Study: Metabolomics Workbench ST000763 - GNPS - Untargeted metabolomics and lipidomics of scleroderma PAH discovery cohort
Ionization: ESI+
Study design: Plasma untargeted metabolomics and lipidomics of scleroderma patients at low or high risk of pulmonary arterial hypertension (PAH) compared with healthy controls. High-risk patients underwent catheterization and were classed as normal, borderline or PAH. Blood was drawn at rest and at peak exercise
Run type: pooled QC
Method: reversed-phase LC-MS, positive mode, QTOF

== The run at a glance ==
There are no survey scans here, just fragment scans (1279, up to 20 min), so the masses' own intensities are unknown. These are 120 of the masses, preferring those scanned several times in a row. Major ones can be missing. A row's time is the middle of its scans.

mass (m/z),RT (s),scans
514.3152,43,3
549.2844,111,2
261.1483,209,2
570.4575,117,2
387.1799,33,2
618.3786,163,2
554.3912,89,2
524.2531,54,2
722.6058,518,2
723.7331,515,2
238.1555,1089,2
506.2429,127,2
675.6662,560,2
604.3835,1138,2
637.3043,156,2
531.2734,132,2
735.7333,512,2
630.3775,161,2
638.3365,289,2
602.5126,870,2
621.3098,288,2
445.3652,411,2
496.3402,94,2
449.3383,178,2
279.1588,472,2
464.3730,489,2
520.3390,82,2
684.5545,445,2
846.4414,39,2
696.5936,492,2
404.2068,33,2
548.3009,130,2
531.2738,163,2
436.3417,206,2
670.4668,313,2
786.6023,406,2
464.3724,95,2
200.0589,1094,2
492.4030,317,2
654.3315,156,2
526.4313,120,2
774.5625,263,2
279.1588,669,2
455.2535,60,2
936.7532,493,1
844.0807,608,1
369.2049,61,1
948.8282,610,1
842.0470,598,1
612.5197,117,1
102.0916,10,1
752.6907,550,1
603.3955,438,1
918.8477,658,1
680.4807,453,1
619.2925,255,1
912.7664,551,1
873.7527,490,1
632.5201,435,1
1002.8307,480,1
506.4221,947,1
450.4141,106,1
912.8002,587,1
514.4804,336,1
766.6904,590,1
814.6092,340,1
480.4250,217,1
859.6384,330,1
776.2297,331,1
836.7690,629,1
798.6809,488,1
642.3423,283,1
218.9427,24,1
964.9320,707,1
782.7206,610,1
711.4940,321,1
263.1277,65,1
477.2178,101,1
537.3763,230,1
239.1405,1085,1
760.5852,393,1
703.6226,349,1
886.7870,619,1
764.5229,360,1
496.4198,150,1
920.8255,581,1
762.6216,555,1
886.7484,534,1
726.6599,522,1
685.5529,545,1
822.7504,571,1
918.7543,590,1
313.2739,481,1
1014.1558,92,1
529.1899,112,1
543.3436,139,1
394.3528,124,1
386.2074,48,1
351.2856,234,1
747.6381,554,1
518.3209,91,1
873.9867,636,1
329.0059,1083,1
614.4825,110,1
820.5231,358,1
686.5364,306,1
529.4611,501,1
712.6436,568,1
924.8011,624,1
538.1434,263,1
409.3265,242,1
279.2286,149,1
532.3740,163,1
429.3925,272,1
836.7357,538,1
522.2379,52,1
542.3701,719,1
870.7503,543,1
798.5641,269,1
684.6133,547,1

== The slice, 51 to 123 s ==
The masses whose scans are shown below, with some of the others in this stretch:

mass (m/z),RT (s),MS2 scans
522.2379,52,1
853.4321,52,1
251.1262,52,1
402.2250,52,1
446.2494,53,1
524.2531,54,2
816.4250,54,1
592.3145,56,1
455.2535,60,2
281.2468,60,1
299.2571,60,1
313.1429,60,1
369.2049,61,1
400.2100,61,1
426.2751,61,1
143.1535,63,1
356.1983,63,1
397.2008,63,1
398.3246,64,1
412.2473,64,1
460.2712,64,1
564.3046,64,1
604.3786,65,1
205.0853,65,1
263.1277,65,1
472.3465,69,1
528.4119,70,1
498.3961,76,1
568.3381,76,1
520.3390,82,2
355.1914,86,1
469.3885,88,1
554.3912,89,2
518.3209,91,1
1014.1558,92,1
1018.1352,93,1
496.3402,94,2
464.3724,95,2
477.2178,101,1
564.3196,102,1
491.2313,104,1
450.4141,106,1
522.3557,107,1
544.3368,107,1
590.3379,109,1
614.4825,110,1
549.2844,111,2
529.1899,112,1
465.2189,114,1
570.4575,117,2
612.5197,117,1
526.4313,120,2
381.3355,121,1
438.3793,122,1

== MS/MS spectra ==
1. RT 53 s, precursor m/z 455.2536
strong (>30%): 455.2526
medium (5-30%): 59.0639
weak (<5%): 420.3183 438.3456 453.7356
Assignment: Ion formula probably C26H35N2O5+. Another ion of the same compound would help confirm this.

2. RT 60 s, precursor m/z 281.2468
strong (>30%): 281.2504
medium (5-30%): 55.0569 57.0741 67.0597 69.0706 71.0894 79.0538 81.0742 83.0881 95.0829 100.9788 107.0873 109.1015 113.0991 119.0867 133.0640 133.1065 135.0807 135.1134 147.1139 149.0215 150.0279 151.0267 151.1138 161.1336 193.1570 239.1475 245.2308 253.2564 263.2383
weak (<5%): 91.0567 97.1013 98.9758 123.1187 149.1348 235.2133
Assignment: Composition C18H33O2+; not identified further. This scan alone may not settle the call.

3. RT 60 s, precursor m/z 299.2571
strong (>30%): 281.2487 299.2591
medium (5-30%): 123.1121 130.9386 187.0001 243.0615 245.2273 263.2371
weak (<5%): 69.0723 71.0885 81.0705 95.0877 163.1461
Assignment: Likely formula C18H34O3 ([M+H]+, ion C18H35O3+). This scan alone may not settle the call. (p = 0.77).
Assigned peaks:
  299.2591: C18H35O3+ (precursor)
  281.2487: C18H33O2+ loss of H2O
  263.2371: C18H31O+ loss of 2 H2O
  245.2273: C18H29+ loss of 3 H2O
  81.0705: C6H9+
Chance of each structure for C18H34O3 [M+H]+:
  10-Oxooctadecanoic acid, CCCCCCCCC(=O)CCCCCCCCC(=O)O: 0.12
  12-Oxooctadecanoic acid, CCCCCCC(=O)CCCCCCCCCCC(=O)O: 0.06
  4-Oxooctadecanoic acid, CCCCCCCCCCCCCCC(=O)CCC(=O)O: 0.03
  something else: 0.79

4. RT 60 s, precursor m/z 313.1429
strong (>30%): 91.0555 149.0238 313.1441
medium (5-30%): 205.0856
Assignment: [M+H]+ of C19H20O4; probably Benzyl butyl phthalate, CCCCOC(=O)c1ccccc1C(=O)OCc1ccccc1 or a near isomer. (p = 0.81).
Assigned peaks:
  313.1441: C19H21O4+ (precursor)
  205.0856: C12H13O3+
  149.0238: C8H5O3+
  91.0555: C7H7+
Chance of each structure for C19H20O4 [M+H]+:
  Benzyl butyl phthalate, CCCCOC(=O)c1ccccc1C(=O)OCc1ccccc1: 0.45
  something else: 0.55

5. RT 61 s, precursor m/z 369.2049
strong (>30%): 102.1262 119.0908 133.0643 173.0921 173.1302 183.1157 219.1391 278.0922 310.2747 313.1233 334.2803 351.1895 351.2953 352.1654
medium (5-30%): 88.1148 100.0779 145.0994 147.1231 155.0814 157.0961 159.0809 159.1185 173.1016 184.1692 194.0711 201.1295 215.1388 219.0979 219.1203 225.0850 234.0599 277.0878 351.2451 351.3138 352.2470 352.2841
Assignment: Ion formula probably C23H29O4+. This scan alone may not settle the call.

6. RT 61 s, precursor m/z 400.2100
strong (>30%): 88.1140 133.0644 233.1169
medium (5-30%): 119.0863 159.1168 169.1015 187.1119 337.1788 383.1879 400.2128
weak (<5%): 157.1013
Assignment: Ion formula probably C23H30NO5+. (p = 0.72).
Assigned peaks:
  400.2128: C23H30NO5+ (precursor)
  383.1879: C23H27O5+ loss of NH3
  337.1788: C22H25O3+ loss of CH5NO2
  233.1169: C14H17O3+
  187.1119: C13H15O+
  169.1015: C13H13+
  159.1168: C12H15+
  157.1013: C12H13+
  133.0644: C9H9O+
  119.0863: C9H11+

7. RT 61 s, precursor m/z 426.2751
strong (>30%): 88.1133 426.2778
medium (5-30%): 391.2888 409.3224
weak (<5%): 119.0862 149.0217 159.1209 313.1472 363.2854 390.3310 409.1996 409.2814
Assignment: Small ions: 119.0862 C9H11+, 88.1133 C5H14N+. Candidate ion formulas, none certain: C25H36N3O3+, score 0.13.

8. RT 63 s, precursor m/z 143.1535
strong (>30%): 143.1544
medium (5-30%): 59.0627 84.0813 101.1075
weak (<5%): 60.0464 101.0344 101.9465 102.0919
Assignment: Likely formula C8H18N2 ([M+H]+, ion C8H19N2+). (p = 0.87). Likely class: Organonitrogen compounds.
Assigned peaks:
  143.1544: C8H19N2+ (precursor)
  101.1075: C5H13N2+ loss of C3H6
  84.0813: C5H10N+ loss of C3H9N
Chance of each structure for C8H18N2 [M+H]+:
  N,N'-di(propan-2-yl)ethene-1,2-diamine, CC(C)NC=CNC(C)C: 0.06
  N,N'-di(propan-2-yl)ethanimidamide, CC(=NC(C)C)NC(C)C: 0.06
  something else: 0.88

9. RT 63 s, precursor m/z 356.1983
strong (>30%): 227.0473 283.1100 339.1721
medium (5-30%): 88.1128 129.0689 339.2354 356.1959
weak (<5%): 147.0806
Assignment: Precursor loses NH3 to 339.1721. Small ions: 88.1128 C5H14N+. Candidate ion formulas, none certain: C18H31NO4P+, score 0.24; C23H27NNaO+, score 0.09.

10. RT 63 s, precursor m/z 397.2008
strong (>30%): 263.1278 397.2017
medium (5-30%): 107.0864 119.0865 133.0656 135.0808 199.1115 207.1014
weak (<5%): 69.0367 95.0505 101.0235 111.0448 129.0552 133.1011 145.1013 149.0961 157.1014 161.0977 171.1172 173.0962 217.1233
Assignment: Ion formula probably C24H29O5+. (p = 0.58).
Assigned peaks:
  397.2017: C24H29O5+ (precursor)
  263.1278: C15H19O4+
  217.1233: C14H17O2+
  207.1014: C12H15O3+
  199.1115: C14H15O+
  173.0962: C12H13O+
  171.1172: C13H15+
  157.1014: C12H13+
  149.0961: C10H13O+
  145.1013: C11H13+
  135.0808: C9H11O+
  133.1011: C10H13+
  133.0656: C9H9O+
  129.0552: C6H9O3+
  119.0865: C9H11+
  111.0448: C6H7O2+
  107.0864: C8H11+
  101.0235: C4H5O3+
Chance of each structure for C24H30O6 [M+H-H2O]+:
  Dimethyldibenzylidene sorbitol, Cc1ccc(C2OC3COC(c4ccc(C)c(C)c4)OC3C(C(O)CO)O2)cc1C: 0.10
  Cc1cc(C)cc(C2OC3COC(c4cc(C)cc(C)c4)OC3C(C(O)CO)O2)c1: 0.03
  something else: 0.87

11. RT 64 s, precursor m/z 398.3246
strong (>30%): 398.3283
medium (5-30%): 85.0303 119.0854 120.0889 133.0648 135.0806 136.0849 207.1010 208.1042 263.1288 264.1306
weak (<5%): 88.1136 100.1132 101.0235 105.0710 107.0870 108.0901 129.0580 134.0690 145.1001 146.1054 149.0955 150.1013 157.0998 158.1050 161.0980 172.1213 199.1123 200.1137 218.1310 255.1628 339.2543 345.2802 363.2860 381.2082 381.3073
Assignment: Ion formula probably C23H44NO4+.

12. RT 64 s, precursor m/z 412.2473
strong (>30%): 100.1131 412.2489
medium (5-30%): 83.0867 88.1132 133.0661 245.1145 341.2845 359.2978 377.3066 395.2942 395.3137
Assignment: Small ions: 100.1131 C6H14N+, 88.1132 C5H14N+, 83.0867 C6H11+. Candidate ion formulas, none certain: C25H34NO4+, score 0.41; C18H39NO7P+, score 0.14.

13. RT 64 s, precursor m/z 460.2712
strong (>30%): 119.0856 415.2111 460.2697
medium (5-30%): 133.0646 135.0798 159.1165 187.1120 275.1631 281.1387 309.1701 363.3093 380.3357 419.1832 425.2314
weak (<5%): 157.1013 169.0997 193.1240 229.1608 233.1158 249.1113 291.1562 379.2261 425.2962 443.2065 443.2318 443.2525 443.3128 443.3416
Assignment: Ion formula probably C26H38NO6+. This scan alone may not settle the call. (p = 0.61).
Assigned peaks:
  460.2697: C26H38NO6+ (precursor)
  425.2314: C26H33O5+ loss of H2O + NH3
  415.2111: C24H31O6+ loss of C2H7N
  379.2261: C25H31O3+
  309.1701: C17H25O5+
  281.1387: C15H21O5+
  229.1608: C16H21O+
  193.1240: C12H17O2+
  187.1120: C13H15O+
  159.1165: C12H15+
  157.1013: C12H13+
  133.0646: C9H9O+
  119.0856: C9H11+

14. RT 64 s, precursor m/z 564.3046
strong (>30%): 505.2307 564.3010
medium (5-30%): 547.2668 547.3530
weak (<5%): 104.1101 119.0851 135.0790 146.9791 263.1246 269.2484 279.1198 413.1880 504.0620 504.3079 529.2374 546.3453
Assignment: Precursor loses C3H9N to 505.2307. Small ions: 119.0851 C9H11+.

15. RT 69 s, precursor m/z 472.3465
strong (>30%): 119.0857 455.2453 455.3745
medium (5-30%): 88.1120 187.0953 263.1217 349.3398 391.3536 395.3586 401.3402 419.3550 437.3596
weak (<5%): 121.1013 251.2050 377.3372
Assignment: Small ions: 119.0857 C9H11+, 88.1120 C5H14N+.

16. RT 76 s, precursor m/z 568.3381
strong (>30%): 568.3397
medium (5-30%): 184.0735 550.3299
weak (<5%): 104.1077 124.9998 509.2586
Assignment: [M+H]+ of LPC 22:6, C30H50NO7P (rule-based lipid annotation).
Assigned peaks:
  568.3397: C30H51NO7P+ (precursor)
  550.3299: C30H49NO6P+ loss of H2O
  184.0735: C5H15NO4P+
  124.9998: C2H6O4P+
  104.1077: C5H14NO+

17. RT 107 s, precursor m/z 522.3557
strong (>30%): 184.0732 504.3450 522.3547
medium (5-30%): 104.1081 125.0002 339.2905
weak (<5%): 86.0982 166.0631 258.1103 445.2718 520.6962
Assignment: Fragments are those of a lysophosphatidylcholine. Mass fits LPC 18:1, C26H52NO7P, as [M+H]+. The chain is known only by its carbons and double bonds.
Assigned peaks:
  522.3547: C26H53NO7P+ (precursor)
  504.3450: C26H51NO6P+ loss of H2O
  445.2718: C23H42O6P+
  339.2905: C21H39O3+
  258.1103: C8H21NO6P+
  184.0732: C5H15NO4P+
  166.0631: C5H13NO3P+
  125.0002: C2H6O4P+
  104.1081: C5H14NO+

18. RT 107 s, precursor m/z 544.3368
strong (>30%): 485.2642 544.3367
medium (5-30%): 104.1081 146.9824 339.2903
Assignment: Comes out with scan 17, and the two masses fit one molecule, C26H52NO7P, as [M+H]+ there and [M+Na]+ here. That would make the ion C26H52NNaO7P+.
Assigned peaks:
  544.3367: C26H52NNaO7P+ (precursor)
  485.2642: C23H43NaO7P+ loss of C3H9N
  339.2903: C21H39O3+
  146.9824: C2H5NaO4P+
  104.1081: C5H14NO+

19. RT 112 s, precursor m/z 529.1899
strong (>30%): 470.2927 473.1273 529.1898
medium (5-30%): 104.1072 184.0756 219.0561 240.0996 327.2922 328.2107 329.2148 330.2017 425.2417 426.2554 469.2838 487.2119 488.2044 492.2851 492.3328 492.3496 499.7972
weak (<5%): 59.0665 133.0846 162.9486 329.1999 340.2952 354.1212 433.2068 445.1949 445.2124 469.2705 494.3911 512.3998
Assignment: Precursor loses C4H8 to 473.1273. Small ions: 104.1072 C5H14NO+.

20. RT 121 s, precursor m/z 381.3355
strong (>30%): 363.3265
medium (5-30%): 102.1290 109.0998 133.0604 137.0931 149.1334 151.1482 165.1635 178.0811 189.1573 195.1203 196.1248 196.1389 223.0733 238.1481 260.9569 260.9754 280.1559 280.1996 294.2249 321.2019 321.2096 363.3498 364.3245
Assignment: Precursor loses H2O to 363.3265. Small ions: 165.1635 C12H21+, 151.1482 C11H19+, 149.1334 C11H17+, 102.1290 C6H16N+.

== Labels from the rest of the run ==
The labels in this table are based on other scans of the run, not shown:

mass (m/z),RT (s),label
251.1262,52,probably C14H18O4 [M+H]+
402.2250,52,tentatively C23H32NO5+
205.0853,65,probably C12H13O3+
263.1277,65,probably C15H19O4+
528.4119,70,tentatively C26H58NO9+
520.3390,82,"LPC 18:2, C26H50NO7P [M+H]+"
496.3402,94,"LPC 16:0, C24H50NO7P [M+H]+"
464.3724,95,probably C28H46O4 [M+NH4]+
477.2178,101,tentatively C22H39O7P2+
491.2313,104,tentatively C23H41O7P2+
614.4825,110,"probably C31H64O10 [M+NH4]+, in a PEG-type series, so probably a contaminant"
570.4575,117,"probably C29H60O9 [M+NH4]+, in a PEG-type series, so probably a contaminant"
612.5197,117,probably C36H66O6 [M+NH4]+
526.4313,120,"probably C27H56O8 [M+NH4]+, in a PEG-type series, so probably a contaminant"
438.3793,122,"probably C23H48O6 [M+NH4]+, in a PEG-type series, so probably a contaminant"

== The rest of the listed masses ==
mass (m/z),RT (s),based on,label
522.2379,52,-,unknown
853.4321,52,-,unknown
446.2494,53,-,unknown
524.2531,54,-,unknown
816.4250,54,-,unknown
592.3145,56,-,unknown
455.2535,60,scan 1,tentatively C26H35N2O5+
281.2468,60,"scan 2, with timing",probably [M+H-H2O]+ of the molecule that gives 299.2571 (C18H34O3)
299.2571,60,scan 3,probably C18H34O3 [M+H]+
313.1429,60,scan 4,"likely Benzyl butyl phthalate or an isomer, C19H20O4 [M+H]+, usually a lab contaminant"
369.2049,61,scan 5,tentatively C23H29O4+
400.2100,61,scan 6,tentatively C23H30NO5+
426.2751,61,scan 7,unknown
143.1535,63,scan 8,probably C8H18N2 [M+H]+
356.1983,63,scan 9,unknown
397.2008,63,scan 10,tentatively C24H29O5+
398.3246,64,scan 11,tentatively C23H44NO4+
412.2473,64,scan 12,unknown
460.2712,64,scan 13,tentatively C26H38NO6+
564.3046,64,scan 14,unknown
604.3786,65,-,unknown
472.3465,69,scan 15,unknown
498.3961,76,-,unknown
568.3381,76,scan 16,"LPC 22:6, C30H50NO7P [M+H]+"
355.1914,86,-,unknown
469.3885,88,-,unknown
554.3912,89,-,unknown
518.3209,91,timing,probably [M+Na]+ of the molecule that gives 496.3402 (LPC 16:0)
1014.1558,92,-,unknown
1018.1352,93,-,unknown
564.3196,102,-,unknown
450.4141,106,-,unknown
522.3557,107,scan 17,"LPC 18:1, C26H52NO7P [M+H]+"
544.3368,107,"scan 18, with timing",probably [M+Na]+ of the molecule that gives 522.3557 (LPC 18:1)
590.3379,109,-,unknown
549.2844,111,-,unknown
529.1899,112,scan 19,unknown
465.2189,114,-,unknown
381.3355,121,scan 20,unknown

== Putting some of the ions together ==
- At 60 s, 2 masses probably come from one molecule, C18H34O3: 299.2571 [M+H]+ and 281.2468 [M+H-H2O]+.
- At 94 s, 2 masses probably come from one molecule, LPC 16:0 (C24H50NO7P): 496.3402 [M+H]+ and 518.3209 [M+Na]+.
- At 107 s, 2 masses probably come from one molecule, LPC 18:1 (C26H52NO7P): 522.3557 [M+H]+ and 544.3368 [M+Na]+.